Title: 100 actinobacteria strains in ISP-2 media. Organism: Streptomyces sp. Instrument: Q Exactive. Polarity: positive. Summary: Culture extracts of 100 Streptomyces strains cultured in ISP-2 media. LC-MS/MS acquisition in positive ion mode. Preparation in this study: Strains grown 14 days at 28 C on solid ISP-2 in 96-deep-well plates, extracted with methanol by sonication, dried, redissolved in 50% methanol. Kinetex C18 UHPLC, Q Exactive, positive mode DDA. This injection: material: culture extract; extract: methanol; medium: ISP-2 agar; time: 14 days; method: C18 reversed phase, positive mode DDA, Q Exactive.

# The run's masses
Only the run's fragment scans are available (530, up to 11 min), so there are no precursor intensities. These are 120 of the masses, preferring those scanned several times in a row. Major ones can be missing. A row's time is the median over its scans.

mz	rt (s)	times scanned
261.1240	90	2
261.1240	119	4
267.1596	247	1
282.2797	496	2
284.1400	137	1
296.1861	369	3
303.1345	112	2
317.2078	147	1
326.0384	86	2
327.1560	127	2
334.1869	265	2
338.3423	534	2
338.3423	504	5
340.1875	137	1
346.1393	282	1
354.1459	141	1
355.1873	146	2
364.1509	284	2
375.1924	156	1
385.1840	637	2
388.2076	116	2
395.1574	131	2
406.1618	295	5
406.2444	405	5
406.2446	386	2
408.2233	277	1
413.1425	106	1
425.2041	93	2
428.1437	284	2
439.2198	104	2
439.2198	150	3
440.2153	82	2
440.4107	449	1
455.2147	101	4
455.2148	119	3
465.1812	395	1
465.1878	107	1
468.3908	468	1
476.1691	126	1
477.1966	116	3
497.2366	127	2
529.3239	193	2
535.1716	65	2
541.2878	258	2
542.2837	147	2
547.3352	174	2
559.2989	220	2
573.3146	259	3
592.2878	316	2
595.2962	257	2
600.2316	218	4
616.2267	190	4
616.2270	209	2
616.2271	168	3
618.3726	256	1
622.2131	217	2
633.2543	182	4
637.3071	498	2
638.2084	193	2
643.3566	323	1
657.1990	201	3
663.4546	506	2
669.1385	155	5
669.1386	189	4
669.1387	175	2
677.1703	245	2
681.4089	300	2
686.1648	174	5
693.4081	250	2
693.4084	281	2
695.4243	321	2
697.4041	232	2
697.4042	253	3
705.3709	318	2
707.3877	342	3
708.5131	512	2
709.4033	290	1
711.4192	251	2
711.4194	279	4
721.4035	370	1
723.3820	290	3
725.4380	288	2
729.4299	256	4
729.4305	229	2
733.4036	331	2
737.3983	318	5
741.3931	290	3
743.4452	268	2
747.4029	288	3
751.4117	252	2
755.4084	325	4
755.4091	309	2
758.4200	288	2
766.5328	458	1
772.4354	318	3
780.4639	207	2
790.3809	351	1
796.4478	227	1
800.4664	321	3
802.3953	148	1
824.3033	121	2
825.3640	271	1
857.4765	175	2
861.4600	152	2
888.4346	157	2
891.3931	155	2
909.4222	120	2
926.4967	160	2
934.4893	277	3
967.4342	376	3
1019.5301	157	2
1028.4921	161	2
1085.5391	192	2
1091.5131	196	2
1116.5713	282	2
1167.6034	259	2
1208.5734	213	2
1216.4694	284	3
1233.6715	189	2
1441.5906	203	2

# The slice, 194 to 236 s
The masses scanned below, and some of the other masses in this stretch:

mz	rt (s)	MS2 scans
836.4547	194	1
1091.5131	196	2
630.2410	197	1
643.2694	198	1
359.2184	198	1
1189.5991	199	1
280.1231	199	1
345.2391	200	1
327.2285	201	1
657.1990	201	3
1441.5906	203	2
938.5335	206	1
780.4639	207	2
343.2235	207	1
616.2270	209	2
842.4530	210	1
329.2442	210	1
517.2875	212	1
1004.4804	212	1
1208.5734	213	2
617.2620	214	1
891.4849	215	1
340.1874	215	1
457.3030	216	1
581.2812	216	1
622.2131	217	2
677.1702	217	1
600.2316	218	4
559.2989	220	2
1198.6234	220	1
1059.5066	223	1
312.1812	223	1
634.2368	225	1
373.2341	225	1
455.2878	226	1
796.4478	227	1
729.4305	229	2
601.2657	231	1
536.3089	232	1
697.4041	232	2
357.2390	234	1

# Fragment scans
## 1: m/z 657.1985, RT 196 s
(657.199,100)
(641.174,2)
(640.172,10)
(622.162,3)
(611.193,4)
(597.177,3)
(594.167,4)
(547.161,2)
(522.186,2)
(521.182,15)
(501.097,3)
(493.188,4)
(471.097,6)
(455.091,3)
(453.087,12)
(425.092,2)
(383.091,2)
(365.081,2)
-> Losses from the precursor: NH3 to 640.172, H2O + NH3 to 622.162, CH2O2 to 611.193, C2H4O2 to 597.177. Formula: undetermined. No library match.

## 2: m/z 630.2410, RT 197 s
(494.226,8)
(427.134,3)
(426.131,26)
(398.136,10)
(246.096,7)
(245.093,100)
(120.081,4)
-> Ranked ion formulas (unconfirmed): C27H41N3O12P+, score 0.09. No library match.

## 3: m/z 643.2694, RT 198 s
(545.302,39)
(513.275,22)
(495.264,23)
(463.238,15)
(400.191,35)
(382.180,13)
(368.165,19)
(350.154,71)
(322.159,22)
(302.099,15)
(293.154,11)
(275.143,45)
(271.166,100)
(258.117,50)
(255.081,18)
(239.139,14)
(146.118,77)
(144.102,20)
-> Low-mass fragments fit 146.118 C7H16NO2+, 144.102 C7H14NO2+. Formula: undetermined. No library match.

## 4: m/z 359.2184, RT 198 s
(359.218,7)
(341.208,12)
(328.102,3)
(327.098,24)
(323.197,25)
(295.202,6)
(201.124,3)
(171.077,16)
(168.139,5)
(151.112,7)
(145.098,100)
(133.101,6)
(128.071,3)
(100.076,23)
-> Likely formula C17H30N2O6 ([M+H]+, ion C17H31N2O6+). Confidence 0.98. Likely class: Carboxylic acids and derivatives.
Fragment ions: 359.218 = C17H31N2O6+ (precursor); 341.208 = C17H29N2O5+; 323.197 = C17H27N2O4+; 295.202 = C16H27N2O3+; 171.077 = C7H11N2O3+; 168.139 = C10H18NO+; 151.112 = C10H15O+; 145.098 = C6H13N2O2+; 133.101 = C10H13+; 100.076 = C5H10NO+

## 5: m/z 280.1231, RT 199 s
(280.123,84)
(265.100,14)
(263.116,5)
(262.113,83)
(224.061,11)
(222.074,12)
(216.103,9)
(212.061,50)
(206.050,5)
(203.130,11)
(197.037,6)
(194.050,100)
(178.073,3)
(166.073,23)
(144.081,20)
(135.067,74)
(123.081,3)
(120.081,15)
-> Best ion formula, uncertain: C12H18N5OS+. Confidence 0.79.
Fragment ions: 280.123 = C12H18N5OS+ (precursor); 265.100 = C11H15N5OS+•; 262.113 = C12H16N5S+; 224.061 = C8H10N5OS+; 212.061 = C7H10N5OS+; 206.050 = C8H8N5S+; 203.130 = C11H15N4+; 194.050 = C7H8N5S+; 166.073 = C6H8N5O+; 144.081 = C10H10N+; 135.067 = C6H7N4+; 120.081 = C8H10N+

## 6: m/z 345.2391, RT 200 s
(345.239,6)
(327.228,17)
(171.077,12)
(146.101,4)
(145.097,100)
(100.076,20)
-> Likely formula C17H32N2O5 ([M+H]+, ion C17H33N2O5+). Confidence 0.87. Likely class: Carboxylic acids and derivatives.
Fragment ions: 345.239 = C17H33N2O5+ (precursor); 327.228 = C17H31N2O4+; 171.077 = C7H11N2O3+; 145.097 = C6H13N2O2+; 100.076 = C5H10NO+

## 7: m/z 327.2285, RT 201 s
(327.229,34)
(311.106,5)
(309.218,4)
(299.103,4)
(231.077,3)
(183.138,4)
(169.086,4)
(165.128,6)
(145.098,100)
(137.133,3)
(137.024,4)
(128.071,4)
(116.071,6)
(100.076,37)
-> Elutes with scan 6, and the two masses fit one molecule, C17H32N2O5, as [M+H]+ there and [M+H-H2O]+ here. That would make the ion C17H31N2O4+.
Fragment ions: 327.229 = C17H31N2O4+ (precursor); 183.138 = C11H19O2+; 165.128 = C11H17O+; 145.098 = C6H13N2O2+; 137.024 = C7H5O3+; 116.071 = C5H10NO2+; 100.076 = C5H10NO+

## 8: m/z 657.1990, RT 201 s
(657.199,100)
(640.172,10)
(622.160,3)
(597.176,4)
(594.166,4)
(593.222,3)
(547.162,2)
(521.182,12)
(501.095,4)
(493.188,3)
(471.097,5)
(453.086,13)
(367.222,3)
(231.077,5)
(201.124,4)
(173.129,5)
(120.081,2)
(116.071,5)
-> Losses from the precursor: NH3 to 640.172, H2O + NH3 to 622.160, C2H4O2 to 597.176. Low-mass fragments fit 120.081 C8H10N+, 116.071 C5H10NO2+. Ranked ion formulas (unconfirmed): C32H34N4NaO8S+, score 0.10. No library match.

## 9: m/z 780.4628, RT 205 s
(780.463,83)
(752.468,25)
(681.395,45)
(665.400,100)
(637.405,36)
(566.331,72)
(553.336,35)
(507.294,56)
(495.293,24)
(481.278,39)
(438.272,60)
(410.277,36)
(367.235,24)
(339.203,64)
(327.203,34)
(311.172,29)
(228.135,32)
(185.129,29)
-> Losses from the precursor: CO to 752.468. Formula: undetermined. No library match.

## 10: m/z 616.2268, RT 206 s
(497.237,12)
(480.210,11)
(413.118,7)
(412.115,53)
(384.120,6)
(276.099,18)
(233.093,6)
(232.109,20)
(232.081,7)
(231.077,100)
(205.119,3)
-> Best ion formula, uncertain: C28H34N5O11+. Confidence 0.84. Likely class: Carboxylic acids and derivatives.
Fragment ions: 497.237 = C26H33N4O6+; 480.210 = C21H30N5O8+; 412.115 = C20H18N3O7+; 384.120 = C19H18N3O6+; 276.099 = C13H14N3O4+; 233.093 = C12H13N2O3+; 232.109 = C12H14N3O2+; 231.077 = C12H11N2O3+

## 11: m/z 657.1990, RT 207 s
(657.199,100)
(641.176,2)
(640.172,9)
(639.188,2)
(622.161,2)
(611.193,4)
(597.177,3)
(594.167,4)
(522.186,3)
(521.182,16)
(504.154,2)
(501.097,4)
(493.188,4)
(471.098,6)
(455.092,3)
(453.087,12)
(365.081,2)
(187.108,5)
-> Losses from the precursor: NH3 to 640.172, H2O + NH3 to 622.161, CH2O2 to 611.193, C2H4O2 to 597.177. Formula: undetermined. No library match.

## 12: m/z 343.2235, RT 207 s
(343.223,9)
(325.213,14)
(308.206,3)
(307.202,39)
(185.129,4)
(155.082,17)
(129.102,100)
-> [M+H]+ of C17H30N2O5; a weak lead is CC(C)C=CC(O)C(O)C(O)C(C)C(=O)NC1CCCCNC1=O or something close to it. Confidence 0.52. Likely class: Carboxylic acids and derivatives.
Fragment ions: 343.223 = C17H31N2O5+ (precursor); 325.213 = C17H29N2O4+; 307.202 = C17H27N2O3+; 185.129 = C9H17N2O2+; 155.082 = C7H11N2O2+; 129.102 = C6H13N2O+
Structure candidates for C17H30N2O5 [M+H]+, most likely first: CC(C)C=CC(O)C(O)C(O)C(C)C(=O)NC1CCCCNC1=O (0.40); not listed (0.60)

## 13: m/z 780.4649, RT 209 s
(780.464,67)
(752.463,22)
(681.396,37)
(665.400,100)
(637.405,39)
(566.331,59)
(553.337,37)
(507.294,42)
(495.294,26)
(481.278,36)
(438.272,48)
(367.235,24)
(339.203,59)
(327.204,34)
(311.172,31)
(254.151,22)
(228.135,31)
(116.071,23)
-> Low-mass fragments fit 116.071 C5H10NO2+. Formula: undetermined. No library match.

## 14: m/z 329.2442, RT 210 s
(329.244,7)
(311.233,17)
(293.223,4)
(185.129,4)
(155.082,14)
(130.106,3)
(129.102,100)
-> Likely formula C17H32N2O4 ([M+H]+, ion C17H33N2O4+). Confidence 0.93.
Fragment ions: 329.244 = C17H33N2O4+ (precursor); 311.233 = C17H31N2O3+; 155.082 = C7H11N2O2+; 129.102 = C6H13N2O+

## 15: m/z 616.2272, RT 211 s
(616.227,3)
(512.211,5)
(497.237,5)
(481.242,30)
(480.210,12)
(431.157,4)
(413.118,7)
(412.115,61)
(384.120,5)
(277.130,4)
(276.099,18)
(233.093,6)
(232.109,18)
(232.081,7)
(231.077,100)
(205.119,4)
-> Best ion formula, uncertain: C28H34N5O11+. Confidence 0.84.
Fragment ions: 616.227 = C28H34N5O11+ (precursor); 481.242 = C26H33N4O5+; 412.115 = C20H18N3O7+; 384.120 = C19H18N3O6+; 276.099 = C13H14N3O4+; 233.093 = C12H13N2O3+; 232.109 = C12H14N3O2+; 231.077 = C12H11N2O3+; 205.119 = C8H17N2O4+

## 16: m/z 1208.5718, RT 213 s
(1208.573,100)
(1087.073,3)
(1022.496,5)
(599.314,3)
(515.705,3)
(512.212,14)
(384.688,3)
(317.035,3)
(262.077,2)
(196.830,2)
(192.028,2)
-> Best ion formula, uncertain: C54H86N11O16S2+. Another ion of the same compound would help confirm this. Confidence 0.67.

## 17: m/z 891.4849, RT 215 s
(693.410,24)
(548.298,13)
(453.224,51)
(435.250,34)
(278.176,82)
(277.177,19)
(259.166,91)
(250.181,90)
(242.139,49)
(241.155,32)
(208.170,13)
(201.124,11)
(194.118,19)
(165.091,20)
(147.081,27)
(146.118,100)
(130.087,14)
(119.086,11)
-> Low-mass fragments fit 146.118 C7H16NO2+, 130.087 C6H12NO2+, 119.086 C9H11+. Formula: undetermined. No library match.

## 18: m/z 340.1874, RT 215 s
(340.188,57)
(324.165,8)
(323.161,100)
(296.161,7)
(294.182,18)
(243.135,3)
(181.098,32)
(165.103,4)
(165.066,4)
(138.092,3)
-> Likely formula C16H25N3O5 ([M+H]+, ion C16H26N3O5+). Confidence 0.72.
Fragment ions: 340.188 = C16H26N3O5+ (precursor); 323.161 = C16H23N2O5+; 296.161 = C14H22N3O4+; 294.182 = C15H24N3O3+; 181.098 = C9H13N2O2+

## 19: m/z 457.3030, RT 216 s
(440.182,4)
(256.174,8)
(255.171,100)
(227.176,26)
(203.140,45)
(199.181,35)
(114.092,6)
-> Best ion formula, uncertain: C22H41N4O6+. Confidence 0.60.
Fragment ions: 255.171 = C13H23N2O3+; 227.176 = C12H23N2O2+; 203.140 = C9H19N2O3+; 199.181 = C11H23N2O+; 114.092 = C6H12NO+

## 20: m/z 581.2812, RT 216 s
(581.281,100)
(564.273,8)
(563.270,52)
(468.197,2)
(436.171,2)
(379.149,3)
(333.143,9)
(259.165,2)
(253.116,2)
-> Best ion formula, uncertain: C25H42N4NaO10+. Another ion of the same compound would help confirm this. Confidence 0.65.
Fragment ions: 581.281 = C25H42N4NaO10+ (precursor); 563.270 = C25H40N4NaO9+

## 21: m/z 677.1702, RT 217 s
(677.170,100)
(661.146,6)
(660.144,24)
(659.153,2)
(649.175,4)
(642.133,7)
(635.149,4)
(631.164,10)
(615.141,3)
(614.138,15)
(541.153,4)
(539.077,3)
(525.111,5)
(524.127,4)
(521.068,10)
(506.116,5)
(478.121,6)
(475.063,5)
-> Losses from the precursor: NH3 to 660.144, CO to 649.175, H2O + NH3 to 642.133, CH2O2 to 631.164. Formula: undetermined. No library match.

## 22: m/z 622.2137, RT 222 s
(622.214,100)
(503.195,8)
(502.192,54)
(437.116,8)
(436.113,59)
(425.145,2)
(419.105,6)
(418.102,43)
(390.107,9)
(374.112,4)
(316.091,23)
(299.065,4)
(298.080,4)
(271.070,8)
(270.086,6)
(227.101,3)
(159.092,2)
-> Formula: undetermined. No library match.

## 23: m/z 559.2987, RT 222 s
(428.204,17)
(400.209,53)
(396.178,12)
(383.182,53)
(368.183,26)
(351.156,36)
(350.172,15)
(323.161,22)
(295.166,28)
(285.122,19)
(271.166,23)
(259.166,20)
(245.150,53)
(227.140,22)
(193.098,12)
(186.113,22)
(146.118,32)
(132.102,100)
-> Low-mass fragments fit 146.118 C7H16NO2+, 132.102 C6H14NO2+. Formula: undetermined. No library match.

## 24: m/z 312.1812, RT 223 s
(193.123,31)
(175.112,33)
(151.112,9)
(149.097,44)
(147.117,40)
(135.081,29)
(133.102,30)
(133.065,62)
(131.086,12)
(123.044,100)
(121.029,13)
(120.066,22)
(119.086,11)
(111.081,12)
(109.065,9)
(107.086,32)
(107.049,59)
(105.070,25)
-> Likely formula C16H25NO5 ([M+H]+, ion C16H26NO5+). Confidence 0.92.
Fragment ions: 193.123 = C12H17O2+; 175.112 = C12H15O+; 151.112 = C10H15O+; 149.097 = C10H13O+; 147.117 = C11H15+; 135.081 = C9H11O+; 133.102 = C10H13+; 133.065 = C9H9O+; 131.086 = C10H11+; 123.044 = C7H7O2+; 121.029 = C7H5O2+; 120.066 = C4H10NO3+; 119.086 = C9H11+; 111.081 = C7H11O+; 109.065 = C7H9O+; 107.086 = C8H11+; 107.049 = C7H7O+; 105.070 = C8H9+
Structure candidates for C16H25NO5 [M+H]+, most likely first: CCC=CCC1C(=O)CCC1CC(=O)NC(C(=O)O)C(C)O (in silico) (0.18); not listed (0.82)

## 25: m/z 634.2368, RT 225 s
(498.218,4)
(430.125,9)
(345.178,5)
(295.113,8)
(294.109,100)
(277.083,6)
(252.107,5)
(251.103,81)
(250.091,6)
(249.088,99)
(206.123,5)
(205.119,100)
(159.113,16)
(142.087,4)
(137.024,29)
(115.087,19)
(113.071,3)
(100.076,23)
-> Low-mass fragments fit 115.087 C5H11N2O+, 100.076 C5H10NO+. Formula: undetermined. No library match.

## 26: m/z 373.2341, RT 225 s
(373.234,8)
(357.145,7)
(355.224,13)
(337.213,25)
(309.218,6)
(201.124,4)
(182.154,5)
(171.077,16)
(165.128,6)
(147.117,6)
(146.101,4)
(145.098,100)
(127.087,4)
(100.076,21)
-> Likely formula C18H32N2O6 ([M+H]+, ion C18H33N2O6+). Confidence 0.98.
Fragment ions: 373.234 = C18H33N2O6+ (precursor); 355.224 = C18H31N2O5+; 337.213 = C18H29N2O4+; 309.218 = C17H29N2O3+; 182.154 = C11H20NO+; 171.077 = C7H11N2O3+; 165.128 = C11H17O+; 147.117 = C11H15+; 145.098 = C6H13N2O2+; 100.076 = C5H10NO+

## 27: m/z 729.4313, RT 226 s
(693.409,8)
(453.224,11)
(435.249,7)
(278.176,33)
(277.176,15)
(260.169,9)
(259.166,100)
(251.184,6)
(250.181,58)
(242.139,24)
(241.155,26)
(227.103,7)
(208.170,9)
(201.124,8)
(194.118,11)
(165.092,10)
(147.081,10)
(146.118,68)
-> Low-mass fragments fit 165.092 C10H13O2+, 146.118 C7H16NO2+. Ranked ion formulas (unconfirmed): C40H61N2O10+, score 0.10. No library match.

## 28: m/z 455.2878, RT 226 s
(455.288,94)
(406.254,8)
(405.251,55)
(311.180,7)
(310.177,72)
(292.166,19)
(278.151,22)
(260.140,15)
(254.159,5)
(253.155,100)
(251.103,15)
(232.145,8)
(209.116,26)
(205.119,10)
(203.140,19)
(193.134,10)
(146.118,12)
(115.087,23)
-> Low-mass fragments fit 146.118 C7H16NO2+, 115.087 C5H11N2O+. Formula: undetermined. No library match.

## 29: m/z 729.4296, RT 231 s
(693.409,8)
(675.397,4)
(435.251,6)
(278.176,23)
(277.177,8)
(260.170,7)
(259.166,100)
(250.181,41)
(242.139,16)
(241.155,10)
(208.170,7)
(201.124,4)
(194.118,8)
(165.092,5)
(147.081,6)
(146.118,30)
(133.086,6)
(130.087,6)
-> Low-mass fragments fit 146.118 C7H16NO2+, 133.086 C6H13O3+, 130.087 C6H12NO2+. Formula: undetermined. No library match.

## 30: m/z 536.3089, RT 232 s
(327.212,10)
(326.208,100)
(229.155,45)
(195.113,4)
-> Likely formula C26H41N5O7 ([M+H]+, ion C26H42N5O7+). Confidence 0.99. Likely class: Polypeptides.
Fragment ions: 326.208 = C16H28N3O4+; 229.155 = C11H21N2O3+
Structure candidates for C26H41N5O7 [M+H]+, most likely first: CCC(C)C(NC(=O)C1CCCN1C(=O)C1CCCN1C(=O)C(NC(=O)C1CCC(=O)N1)C(C)C)C(=O)O (in silico) (0.10); CC(C)CC(NC(=O)C1CCCN1C(=O)C1CCCN1C(=O)C(NC(=O)C1CCC(=O)N1)C(C)C)C(=O)O (in silico) (0.06); not listed (0.84)

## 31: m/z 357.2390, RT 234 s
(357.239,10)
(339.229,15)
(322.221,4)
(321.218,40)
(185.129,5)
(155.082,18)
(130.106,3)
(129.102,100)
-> Likely formula C18H32N2O5 ([M+H]+, ion C18H33N2O5+). Confidence 0.97. Likely class: Carboxylic acids and derivatives.
Fragment ions: 357.239 = C18H33N2O5+ (precursor); 339.229 = C18H31N2O4+; 321.218 = C18H29N2O3+; 185.129 = C9H17N2O2+; 155.082 = C7H11N2O2+; 129.102 = C6H13N2O+

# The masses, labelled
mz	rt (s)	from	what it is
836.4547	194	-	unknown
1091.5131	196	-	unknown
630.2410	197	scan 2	unknown
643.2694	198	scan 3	unknown
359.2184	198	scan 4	probably C17H30N2O6 [M+H]+
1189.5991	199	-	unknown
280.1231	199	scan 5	tentatively C12H18N5OS+
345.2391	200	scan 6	probably C17H32N2O5 [M+H]+
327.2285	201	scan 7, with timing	probably [M+H-H2O]+ of the molecule that gives 345.2391 (C17H32N2O5)
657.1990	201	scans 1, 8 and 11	unknown
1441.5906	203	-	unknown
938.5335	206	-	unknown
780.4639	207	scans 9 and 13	unknown
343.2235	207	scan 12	tentatively CC(C)C=CC(O)C(O)C(O)C(C)C(=O)NC1CCCCNC1=O or an isomer, C17H30N2O5 [M+H]+
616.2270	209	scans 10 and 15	tentatively C28H34N5O11+
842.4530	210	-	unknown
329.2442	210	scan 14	probably C17H32N2O4 [M+H]+
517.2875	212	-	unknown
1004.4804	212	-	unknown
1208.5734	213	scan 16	tentatively C54H86N11O16S2+
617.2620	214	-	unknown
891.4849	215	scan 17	unknown
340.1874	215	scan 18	probably C16H25N3O5 [M+H]+
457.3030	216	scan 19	tentatively C22H41N4O6+
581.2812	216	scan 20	tentatively C25H42N4NaO10+
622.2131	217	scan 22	unknown
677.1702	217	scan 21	unknown
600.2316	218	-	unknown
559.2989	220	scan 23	unknown
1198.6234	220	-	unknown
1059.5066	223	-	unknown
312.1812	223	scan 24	probably C16H25NO5 [M+H]+
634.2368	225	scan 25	unknown
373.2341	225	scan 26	probably C18H32N2O6 [M+H]+
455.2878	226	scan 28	unknown
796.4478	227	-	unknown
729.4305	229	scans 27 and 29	unknown
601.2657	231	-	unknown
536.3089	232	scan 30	probably C26H41N5O7 [M+H]+
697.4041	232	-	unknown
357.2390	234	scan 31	probably C18H32N2O5 [M+H]+

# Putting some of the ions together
- At 200 s, 2 masses probably come from one molecule, C17H32N2O5: 345.2391 [M+H]+ and 327.2285 [M+H-H2O]+.